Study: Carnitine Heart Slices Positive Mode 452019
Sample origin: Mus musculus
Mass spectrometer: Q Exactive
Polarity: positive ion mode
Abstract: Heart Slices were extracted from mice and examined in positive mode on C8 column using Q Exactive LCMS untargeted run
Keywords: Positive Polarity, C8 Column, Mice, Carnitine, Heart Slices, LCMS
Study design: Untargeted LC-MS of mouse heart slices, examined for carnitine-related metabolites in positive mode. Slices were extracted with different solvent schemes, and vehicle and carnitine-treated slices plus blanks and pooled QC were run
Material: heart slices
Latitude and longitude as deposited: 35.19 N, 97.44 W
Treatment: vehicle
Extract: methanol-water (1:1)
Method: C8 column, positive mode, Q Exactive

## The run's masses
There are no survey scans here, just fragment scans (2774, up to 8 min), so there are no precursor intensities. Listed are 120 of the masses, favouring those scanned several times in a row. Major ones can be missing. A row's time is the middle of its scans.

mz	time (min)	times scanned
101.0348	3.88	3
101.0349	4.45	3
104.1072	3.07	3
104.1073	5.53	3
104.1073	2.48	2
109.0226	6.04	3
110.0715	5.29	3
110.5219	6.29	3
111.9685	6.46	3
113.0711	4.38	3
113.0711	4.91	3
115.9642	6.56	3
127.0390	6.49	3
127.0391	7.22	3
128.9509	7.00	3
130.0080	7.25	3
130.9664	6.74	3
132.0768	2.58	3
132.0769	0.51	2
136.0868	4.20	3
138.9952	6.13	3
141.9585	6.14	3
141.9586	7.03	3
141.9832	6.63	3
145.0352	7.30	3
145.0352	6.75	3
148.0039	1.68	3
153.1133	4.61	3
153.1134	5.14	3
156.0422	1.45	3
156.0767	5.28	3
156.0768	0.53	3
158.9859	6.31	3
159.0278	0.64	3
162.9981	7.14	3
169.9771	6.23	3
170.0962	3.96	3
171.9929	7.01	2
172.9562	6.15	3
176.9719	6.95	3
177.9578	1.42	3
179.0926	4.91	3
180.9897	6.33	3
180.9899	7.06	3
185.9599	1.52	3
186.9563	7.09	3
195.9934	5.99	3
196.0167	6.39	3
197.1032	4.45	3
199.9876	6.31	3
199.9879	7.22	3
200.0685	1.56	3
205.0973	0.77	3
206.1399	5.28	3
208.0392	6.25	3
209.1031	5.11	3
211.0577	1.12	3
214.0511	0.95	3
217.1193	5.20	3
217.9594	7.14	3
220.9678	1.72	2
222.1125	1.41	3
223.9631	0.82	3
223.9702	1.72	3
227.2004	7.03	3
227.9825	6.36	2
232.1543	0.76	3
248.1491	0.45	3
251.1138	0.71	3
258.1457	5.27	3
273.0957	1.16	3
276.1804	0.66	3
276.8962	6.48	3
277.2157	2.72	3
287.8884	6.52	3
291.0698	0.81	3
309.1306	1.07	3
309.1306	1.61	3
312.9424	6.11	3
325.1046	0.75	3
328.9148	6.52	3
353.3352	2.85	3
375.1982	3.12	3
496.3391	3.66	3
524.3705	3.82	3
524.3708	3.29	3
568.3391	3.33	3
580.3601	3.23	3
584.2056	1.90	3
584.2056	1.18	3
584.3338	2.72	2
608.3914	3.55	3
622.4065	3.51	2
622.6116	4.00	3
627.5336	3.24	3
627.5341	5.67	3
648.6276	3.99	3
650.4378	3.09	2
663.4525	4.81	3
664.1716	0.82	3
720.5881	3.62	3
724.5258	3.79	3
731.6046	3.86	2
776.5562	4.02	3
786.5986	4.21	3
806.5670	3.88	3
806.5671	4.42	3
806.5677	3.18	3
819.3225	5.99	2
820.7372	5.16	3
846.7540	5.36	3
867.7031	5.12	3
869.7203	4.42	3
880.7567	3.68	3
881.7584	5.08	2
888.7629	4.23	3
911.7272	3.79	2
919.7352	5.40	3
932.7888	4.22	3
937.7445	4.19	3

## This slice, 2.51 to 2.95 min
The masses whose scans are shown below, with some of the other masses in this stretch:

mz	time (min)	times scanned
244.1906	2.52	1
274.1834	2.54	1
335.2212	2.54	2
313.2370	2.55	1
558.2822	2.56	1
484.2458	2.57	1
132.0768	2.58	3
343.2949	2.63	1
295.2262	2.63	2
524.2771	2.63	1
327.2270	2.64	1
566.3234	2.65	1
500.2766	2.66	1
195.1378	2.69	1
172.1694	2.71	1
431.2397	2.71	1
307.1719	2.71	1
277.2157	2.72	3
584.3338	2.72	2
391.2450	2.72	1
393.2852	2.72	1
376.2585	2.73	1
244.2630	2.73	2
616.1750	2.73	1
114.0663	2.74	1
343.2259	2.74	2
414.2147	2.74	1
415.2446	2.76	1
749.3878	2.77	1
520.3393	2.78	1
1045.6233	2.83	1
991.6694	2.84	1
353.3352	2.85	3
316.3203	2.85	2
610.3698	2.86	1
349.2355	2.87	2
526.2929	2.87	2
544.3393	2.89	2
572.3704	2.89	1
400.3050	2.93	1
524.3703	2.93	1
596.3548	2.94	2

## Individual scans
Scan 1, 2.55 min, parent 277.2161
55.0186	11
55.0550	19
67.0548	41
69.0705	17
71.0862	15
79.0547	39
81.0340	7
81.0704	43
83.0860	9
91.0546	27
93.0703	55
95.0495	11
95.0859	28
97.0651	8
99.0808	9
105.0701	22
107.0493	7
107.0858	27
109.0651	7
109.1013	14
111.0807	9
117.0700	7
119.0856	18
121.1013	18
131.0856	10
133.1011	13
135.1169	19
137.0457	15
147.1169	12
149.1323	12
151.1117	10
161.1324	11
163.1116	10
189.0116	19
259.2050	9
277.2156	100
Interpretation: Composition C18H29O2+; not identified further.
Peak formulas, by exact mass: 277.2156 C18H29O2+ (precursor) | 163.1116 C11H15O+ | 161.1324 C12H17+ | 151.1117 C10H15O+ | 149.1323 C11H17+ | 147.1169 C11H15+ | 135.1169 C10H15+ | 133.1011 C10H13+ | 131.0856 C10H11+ | 121.1013 C9H13+ | 119.0856 C9H11+ | 117.0700 C9H9+ | 111.0807 C7H11O+ | 109.1013 C8H13+ | 109.0651 C7H9O+ | 107.0858 C8H11+ | 107.0493 C7H7O+ | 105.0701 C8H9+ | 99.0808 C6H11O+ | 97.0651 C6H9O+ | 95.0859 C7H11+ | 95.0495 C6H7O+ | 93.0703 C7H9+ | 91.0546 C7H7+ | 83.0860 C6H11+ | 81.0704 C6H9+ | 81.0340 C5H5O+ | 79.0547 C6H7+ | 71.0862 C5H11+ | 69.0705 C5H9+ | 67.0548 C5H7+ | 55.0550 C4H7+ | 55.0186 C3H3O+

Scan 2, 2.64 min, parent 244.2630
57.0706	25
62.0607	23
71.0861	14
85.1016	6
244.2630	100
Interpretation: Composition C15H34NO+; not identified further.
Peak formulas, by exact mass: 244.2630 C15H34NO+ (precursor) | 85.1016 C6H13+ | 71.0861 C5H11+ | 62.0607 C2H8NO+ | 57.0706 C4H9+

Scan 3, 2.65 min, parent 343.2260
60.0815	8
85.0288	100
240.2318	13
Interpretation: Composition C22H31O3+; not identified further.
Peak formulas, by exact mass: 85.0288 C4H5O2+

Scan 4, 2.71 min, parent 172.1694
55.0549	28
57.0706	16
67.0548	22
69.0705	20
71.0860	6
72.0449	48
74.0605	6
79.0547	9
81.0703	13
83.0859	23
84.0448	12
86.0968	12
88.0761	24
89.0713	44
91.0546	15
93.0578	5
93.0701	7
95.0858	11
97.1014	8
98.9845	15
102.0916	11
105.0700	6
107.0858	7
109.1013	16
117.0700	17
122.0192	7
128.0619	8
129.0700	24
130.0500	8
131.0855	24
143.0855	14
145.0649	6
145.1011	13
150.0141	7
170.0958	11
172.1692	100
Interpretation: C10H22NO+; most likely C10H21NO as [M+H]+. No structure assigned.
Chance of each structure for C10H21NO [M+H]+: Decanamide, CCCCCCCCCC(N)=O: 12% | not listed: 88%
Peak formulas, by exact mass: 172.1692 C10H22NO+ (precursor) | 109.1013 C8H13+ | 102.0916 C5H12NO+ | 97.1014 C7H13+ | 95.0858 C7H11+ | 93.0701 C7H9+ | 88.0761 C4H10NO+ | 86.0968 C5H12N+ | 83.0859 C6H11+ | 81.0703 C6H9+ | 79.0547 C6H7+ | 74.0605 C3H8NO+ | 72.0449 C3H6NO+ | 71.0860 C5H11+ | 69.0705 C5H9+ | 67.0548 C5H7+ | 57.0706 C4H9+ | 55.0549 C4H7+

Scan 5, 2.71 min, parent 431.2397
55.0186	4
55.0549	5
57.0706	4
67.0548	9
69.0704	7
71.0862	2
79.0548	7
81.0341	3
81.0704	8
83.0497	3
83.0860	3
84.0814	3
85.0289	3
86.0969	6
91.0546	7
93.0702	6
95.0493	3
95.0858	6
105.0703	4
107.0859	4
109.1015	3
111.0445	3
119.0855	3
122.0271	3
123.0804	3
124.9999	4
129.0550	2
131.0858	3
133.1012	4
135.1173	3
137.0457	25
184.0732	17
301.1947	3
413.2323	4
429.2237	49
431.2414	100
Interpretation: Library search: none. Formula: undetermined. Fragments with one fitting formula: 135.1173 C10H15+, 133.1012 C10H13+, 131.0858 C10H11+, 119.0855 C9H11+, 111.0445 C6H7O2+, 109.1015 C8H13+, 107.0859 C8H11+, 105.0703 C8H9+, 95.0858 C7H11+, 95.0493 C6H7O+, 93.0702 C7H9+, 91.0546 C7H7+, 86.0969 C5H12N+, 85.0289 C4H5O2+, 84.0814 C5H10N+, 83.0860 C6H11+, 83.0497 C5H7O+, 81.0704 C6H9+, 81.0341 C5H5O+, 79.0548 C6H7+, 71.0862 C5H11+, 69.0704 C5H9+, 67.0548 C5H7+, 57.0706 C4H9+, 55.0549 C4H7+, 55.0186 C3H3O+.

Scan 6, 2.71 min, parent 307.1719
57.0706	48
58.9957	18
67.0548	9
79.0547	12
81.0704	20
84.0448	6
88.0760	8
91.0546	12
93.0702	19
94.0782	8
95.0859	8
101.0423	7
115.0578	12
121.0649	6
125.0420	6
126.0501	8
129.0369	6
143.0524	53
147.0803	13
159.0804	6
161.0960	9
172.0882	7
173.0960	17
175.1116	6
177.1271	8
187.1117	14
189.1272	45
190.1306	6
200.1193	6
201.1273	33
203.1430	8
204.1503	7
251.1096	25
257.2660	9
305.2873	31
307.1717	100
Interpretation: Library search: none. Formula: undetermined. Neutral losses: C4H8 to 251.1096. Fragments with one fitting formula: 95.0859 C7H11+, 93.0702 C7H9+, 91.0546 C7H7+, 88.0760 C4H10NO+, 84.0448 C4H6NO+, 81.0704 C6H9+, 79.0547 C6H7+, 67.0548 C5H7+, 57.0706 C4H9+. Commonly read as 91.0546 (benzyl or tropylium), though other structures fit.

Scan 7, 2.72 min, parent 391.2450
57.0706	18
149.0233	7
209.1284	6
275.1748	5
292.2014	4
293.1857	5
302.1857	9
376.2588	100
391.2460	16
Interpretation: Ion formula probably C21H36NaO5+. Another ion of the same compound would help confirm this. Some main peaks are unassigned, so the spectrum may be mixed.

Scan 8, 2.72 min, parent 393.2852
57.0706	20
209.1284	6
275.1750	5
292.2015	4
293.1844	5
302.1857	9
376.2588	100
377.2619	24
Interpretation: [M+NH4]+ of C21H33N3O3; best candidate, uncertain: CC(C)(C)C(=O)Nc1cc(NC(=O)C(C)(C)C)cc(NC(=O)C(C)(C)C)c1. Likely class: Benzene and substituted derivatives.
Chance of each structure for C21H33N3O3 [M+NH4]+: CC(C)(C)C(=O)Nc1cc(NC(=O)C(C)(C)C)cc(NC(=O)C(C)(C)C)c1: 66% | N-[3,5-bis(2-methylbutanoylamino)phenyl]-2-methylbutanamide, CCC(C)C(=O)Nc1cc(NC(=O)C(C)CC)cc(NC(=O)C(C)CC)c1: 5% | not listed: 29%
Peak formulas, by exact mass: 376.2588 C21H34N3O3+ | 292.2015 C16H26N3O2+ | 275.1750 C16H23N2O2+ | 209.1284 C11H17N2O2+ | 57.0706 C4H9+

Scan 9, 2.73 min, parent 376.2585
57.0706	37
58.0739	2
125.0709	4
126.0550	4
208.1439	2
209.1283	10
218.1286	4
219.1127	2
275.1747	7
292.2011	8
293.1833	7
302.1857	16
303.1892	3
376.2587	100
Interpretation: Appears at about the same time as scan 8, and the two masses fit one molecule, C21H33N3O3, as [M+NH4]+ there and [M+H]+ here. Likely CC(C)(C)C(=O)Nc1cc(NC(=O)C(C)(C)C)cc(NC(=O)C(C)(C)C)c1 (C21H33N3O3, [M+H]+). Likely class: Benzene and substituted derivatives.
Chance of each structure for C21H33N3O3 [M+H]+: CC(C)(C)C(=O)Nc1cc(NC(=O)C(C)(C)C)cc(NC(=O)C(C)(C)C)c1: 75% | not listed: 25%
Peak formulas, by exact mass: 376.2587 C21H34N3O3+ (precursor) | 302.1857 C17H24N3O2+ | 219.1127 C12H15N2O2+ | 218.1286 C12H16N3O+ | 209.1283 C11H17N2O2+ | 126.0550 C6H8NO2+ | 125.0709 C6H9N2O+ | 57.0706 C4H9+

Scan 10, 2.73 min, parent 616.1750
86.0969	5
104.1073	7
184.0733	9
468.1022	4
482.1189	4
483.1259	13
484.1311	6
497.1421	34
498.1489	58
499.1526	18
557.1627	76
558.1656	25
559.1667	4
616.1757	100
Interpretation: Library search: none. Formula: undetermined. Fragments with one fitting formula: 104.1073 C5H14NO+, 86.0969 C5H12N+.

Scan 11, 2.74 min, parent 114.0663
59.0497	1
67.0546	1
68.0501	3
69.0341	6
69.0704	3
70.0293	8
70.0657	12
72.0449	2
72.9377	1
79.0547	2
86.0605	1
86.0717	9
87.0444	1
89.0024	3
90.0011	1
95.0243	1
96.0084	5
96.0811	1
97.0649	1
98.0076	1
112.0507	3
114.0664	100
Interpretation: C4H8N3O+; most likely C4H7N3O as [M+H]+. No structure assigned.

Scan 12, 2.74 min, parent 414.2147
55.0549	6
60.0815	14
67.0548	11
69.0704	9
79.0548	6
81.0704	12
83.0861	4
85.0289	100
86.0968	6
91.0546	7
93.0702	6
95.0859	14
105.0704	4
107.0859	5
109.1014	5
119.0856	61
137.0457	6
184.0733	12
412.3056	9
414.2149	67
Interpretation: Elutes with scan 9, and the two masses fit one molecule, C21H33N3O3, as [M+H]+ there and [M+K]+ here. Going by this scan only: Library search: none. Candidate ion formulas, none certain: C17H36NO8S+, score 0.19. Fragments with one fitting formula: 119.0856 C9H11+, 109.1014 C8H13+, 95.0859 C7H11+, 93.0702 C7H9+, 91.0546 C7H7+, 86.0968 C5H12N+, 85.0289 C4H5O2+, 81.0704 C6H9+, 79.0548 C6H7+, 69.0704 C5H9+, 67.0548 C5H7+, 60.0815 C3H10N+, 55.0549 C4H7+. Commonly read as 85.0289 (the acylcarnitine marker), though other structures fit.

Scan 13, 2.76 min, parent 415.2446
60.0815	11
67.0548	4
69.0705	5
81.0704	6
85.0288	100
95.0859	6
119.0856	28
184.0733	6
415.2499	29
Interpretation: Ion formula probably C23H36NaO5+. Another ion of the same compound would help confirm this.
Peak formulas, by exact mass: 415.2499 C23H36NaO5+ (precursor) | 119.0856 C9H11+ | 95.0859 C7H11+ | 85.0288 C4H5O2+ | 81.0704 C6H9+ | 69.0705 C5H9+ | 67.0548 C5H7+

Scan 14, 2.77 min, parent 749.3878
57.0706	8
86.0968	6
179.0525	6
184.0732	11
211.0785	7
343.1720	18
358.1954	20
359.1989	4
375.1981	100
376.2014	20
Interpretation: The ion at 375.1981 would be the monomer if this is a proton-bound dimer. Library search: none. Candidate ion formulas, none certain: C35H61N2O13S+, score 0.19. Fragments with one fitting formula: 86.0968 C5H12N+, 57.0706 C4H9+.

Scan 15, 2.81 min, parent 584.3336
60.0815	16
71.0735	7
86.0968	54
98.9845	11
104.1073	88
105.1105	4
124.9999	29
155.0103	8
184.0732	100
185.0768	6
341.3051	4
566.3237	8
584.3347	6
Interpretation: Tentatively the lipid LPC 22:6;O (C30H50NO8P, [M+H]+).
Peak formulas, by exact mass: 584.3347 C30H51NO8P+ (precursor) | 566.3237 C30H49NO7P+ | 341.3051 C21H41O3+ | 184.0732 C5H15NO4P+ | 155.0103 C3H8O5P+ | 124.9999 C2H6O4P+ | 104.1073 C5H14NO+ | 98.9845 H4O4P+ | 86.0968 C5H12N+ | 60.0815 C3H10N+

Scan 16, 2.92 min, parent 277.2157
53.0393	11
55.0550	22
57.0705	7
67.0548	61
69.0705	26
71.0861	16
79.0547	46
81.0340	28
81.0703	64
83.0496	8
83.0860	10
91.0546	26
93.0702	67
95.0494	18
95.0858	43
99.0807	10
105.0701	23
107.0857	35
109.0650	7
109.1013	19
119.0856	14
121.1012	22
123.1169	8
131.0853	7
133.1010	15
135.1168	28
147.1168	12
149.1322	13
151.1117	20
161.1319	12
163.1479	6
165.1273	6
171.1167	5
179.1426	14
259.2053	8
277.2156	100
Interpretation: Composition C18H29O2+; not identified further.
Peak formulas, by exact mass: 277.2156 C18H29O2+ (precursor) | 259.2053 C18H27O+ | 179.1426 C12H19O+ | 165.1273 C11H17O+ | 163.1479 C12H19+ | 151.1117 C10H15O+ | 149.1322 C11H17+ | 147.1168 C11H15+ | 135.1168 C10H15+ | 133.1010 C10H13+ | 131.0853 C10H11+ | 123.1169 C9H15+ | 121.1012 C9H13+ | 119.0856 C9H11+ | 109.1013 C8H13+ | 109.0650 C7H9O+ | 107.0857 C8H11+ | 105.0701 C8H9+ | 99.0807 C6H11O+ | 95.0858 C7H11+ | 95.0494 C6H7O+ | 93.0702 C7H9+ | 91.0546 C7H7+ | 83.0860 C6H11+ | 83.0496 C5H7O+ | 81.0703 C6H9+ | 81.0340 C5H5O+ | 79.0547 C6H7+ | 71.0861 C5H11+ | 69.0705 C5H9+ | 67.0548 C5H7+ | 57.0705 C4H9+ | 55.0550 C4H7+ | 53.0393 C4H5+

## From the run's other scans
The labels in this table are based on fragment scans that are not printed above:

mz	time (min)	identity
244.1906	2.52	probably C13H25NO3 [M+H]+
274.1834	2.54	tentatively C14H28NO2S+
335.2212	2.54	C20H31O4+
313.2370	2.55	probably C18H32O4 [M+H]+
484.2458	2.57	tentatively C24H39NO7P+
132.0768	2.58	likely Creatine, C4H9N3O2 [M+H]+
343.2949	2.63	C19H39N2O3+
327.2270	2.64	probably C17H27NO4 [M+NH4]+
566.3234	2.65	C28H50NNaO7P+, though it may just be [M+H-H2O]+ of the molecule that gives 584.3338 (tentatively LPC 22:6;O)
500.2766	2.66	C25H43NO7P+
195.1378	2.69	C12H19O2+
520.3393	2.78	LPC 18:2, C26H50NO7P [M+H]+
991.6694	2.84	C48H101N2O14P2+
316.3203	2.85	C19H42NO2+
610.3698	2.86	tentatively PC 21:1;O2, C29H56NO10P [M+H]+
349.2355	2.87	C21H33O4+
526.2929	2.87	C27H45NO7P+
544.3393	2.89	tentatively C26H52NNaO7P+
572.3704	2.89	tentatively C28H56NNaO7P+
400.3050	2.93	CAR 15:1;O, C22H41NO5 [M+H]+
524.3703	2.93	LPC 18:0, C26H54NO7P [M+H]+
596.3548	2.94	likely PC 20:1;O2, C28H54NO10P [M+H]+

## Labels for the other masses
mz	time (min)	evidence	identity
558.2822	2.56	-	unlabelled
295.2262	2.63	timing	probably [M+H-H2O]+ of the molecule that gives 313.2370 (C18H32O4)
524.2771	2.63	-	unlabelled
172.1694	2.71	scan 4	probably C10H21NO [M+H]+
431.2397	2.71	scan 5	unlabelled
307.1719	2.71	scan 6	unlabelled
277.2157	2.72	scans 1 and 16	C18H29O2+
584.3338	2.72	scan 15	tentatively LPC 22:6;O, C30H50NO8P [M+H]+
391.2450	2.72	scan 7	tentatively C21H36NaO5+ (the spectrum may be mixed)
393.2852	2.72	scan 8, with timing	probably [M+NH4]+ of the molecule that gives 376.2585 (C21H33N3O3), usually a lab contaminant
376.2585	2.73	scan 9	likely CC(C)(C)C(=O)Nc1cc(NC(=O)C(C)(C)C)cc(NC(=O)C(C)(C)C)c1, C21H33N3O3 [M+H]+, usually a lab contaminant
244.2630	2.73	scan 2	C15H34NO+
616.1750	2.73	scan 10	unlabelled
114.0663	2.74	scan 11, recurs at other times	probably C4H7N3O [M+H]+ (perhaps background, or a peak's tail)
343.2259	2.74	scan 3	C22H31O3+
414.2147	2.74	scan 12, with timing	probably [M+K]+ of the molecule that gives 376.2585 (C21H33N3O3), usually a lab contaminant
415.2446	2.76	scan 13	tentatively C23H36NaO5+
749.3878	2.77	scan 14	unlabelled
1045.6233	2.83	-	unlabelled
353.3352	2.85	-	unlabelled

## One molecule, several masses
- At 2.55 min, 2 masses probably come from one molecule, C18H32O4: 313.2370 [M+H]+ and 295.2262 [M+H-H2O]+.
- At 2.73 min, 3 masses probably come from one molecule, likely CC(C)(C)C(=O)Nc1cc(NC(=O)C(C)(C)C)cc(NC(=O)C(C)(C)C)c1 (C21H33N3O3), usually a lab contaminant: 376.2585 [M+H]+, 393.2852 [M+NH4]+ and 414.2147 [M+K]+.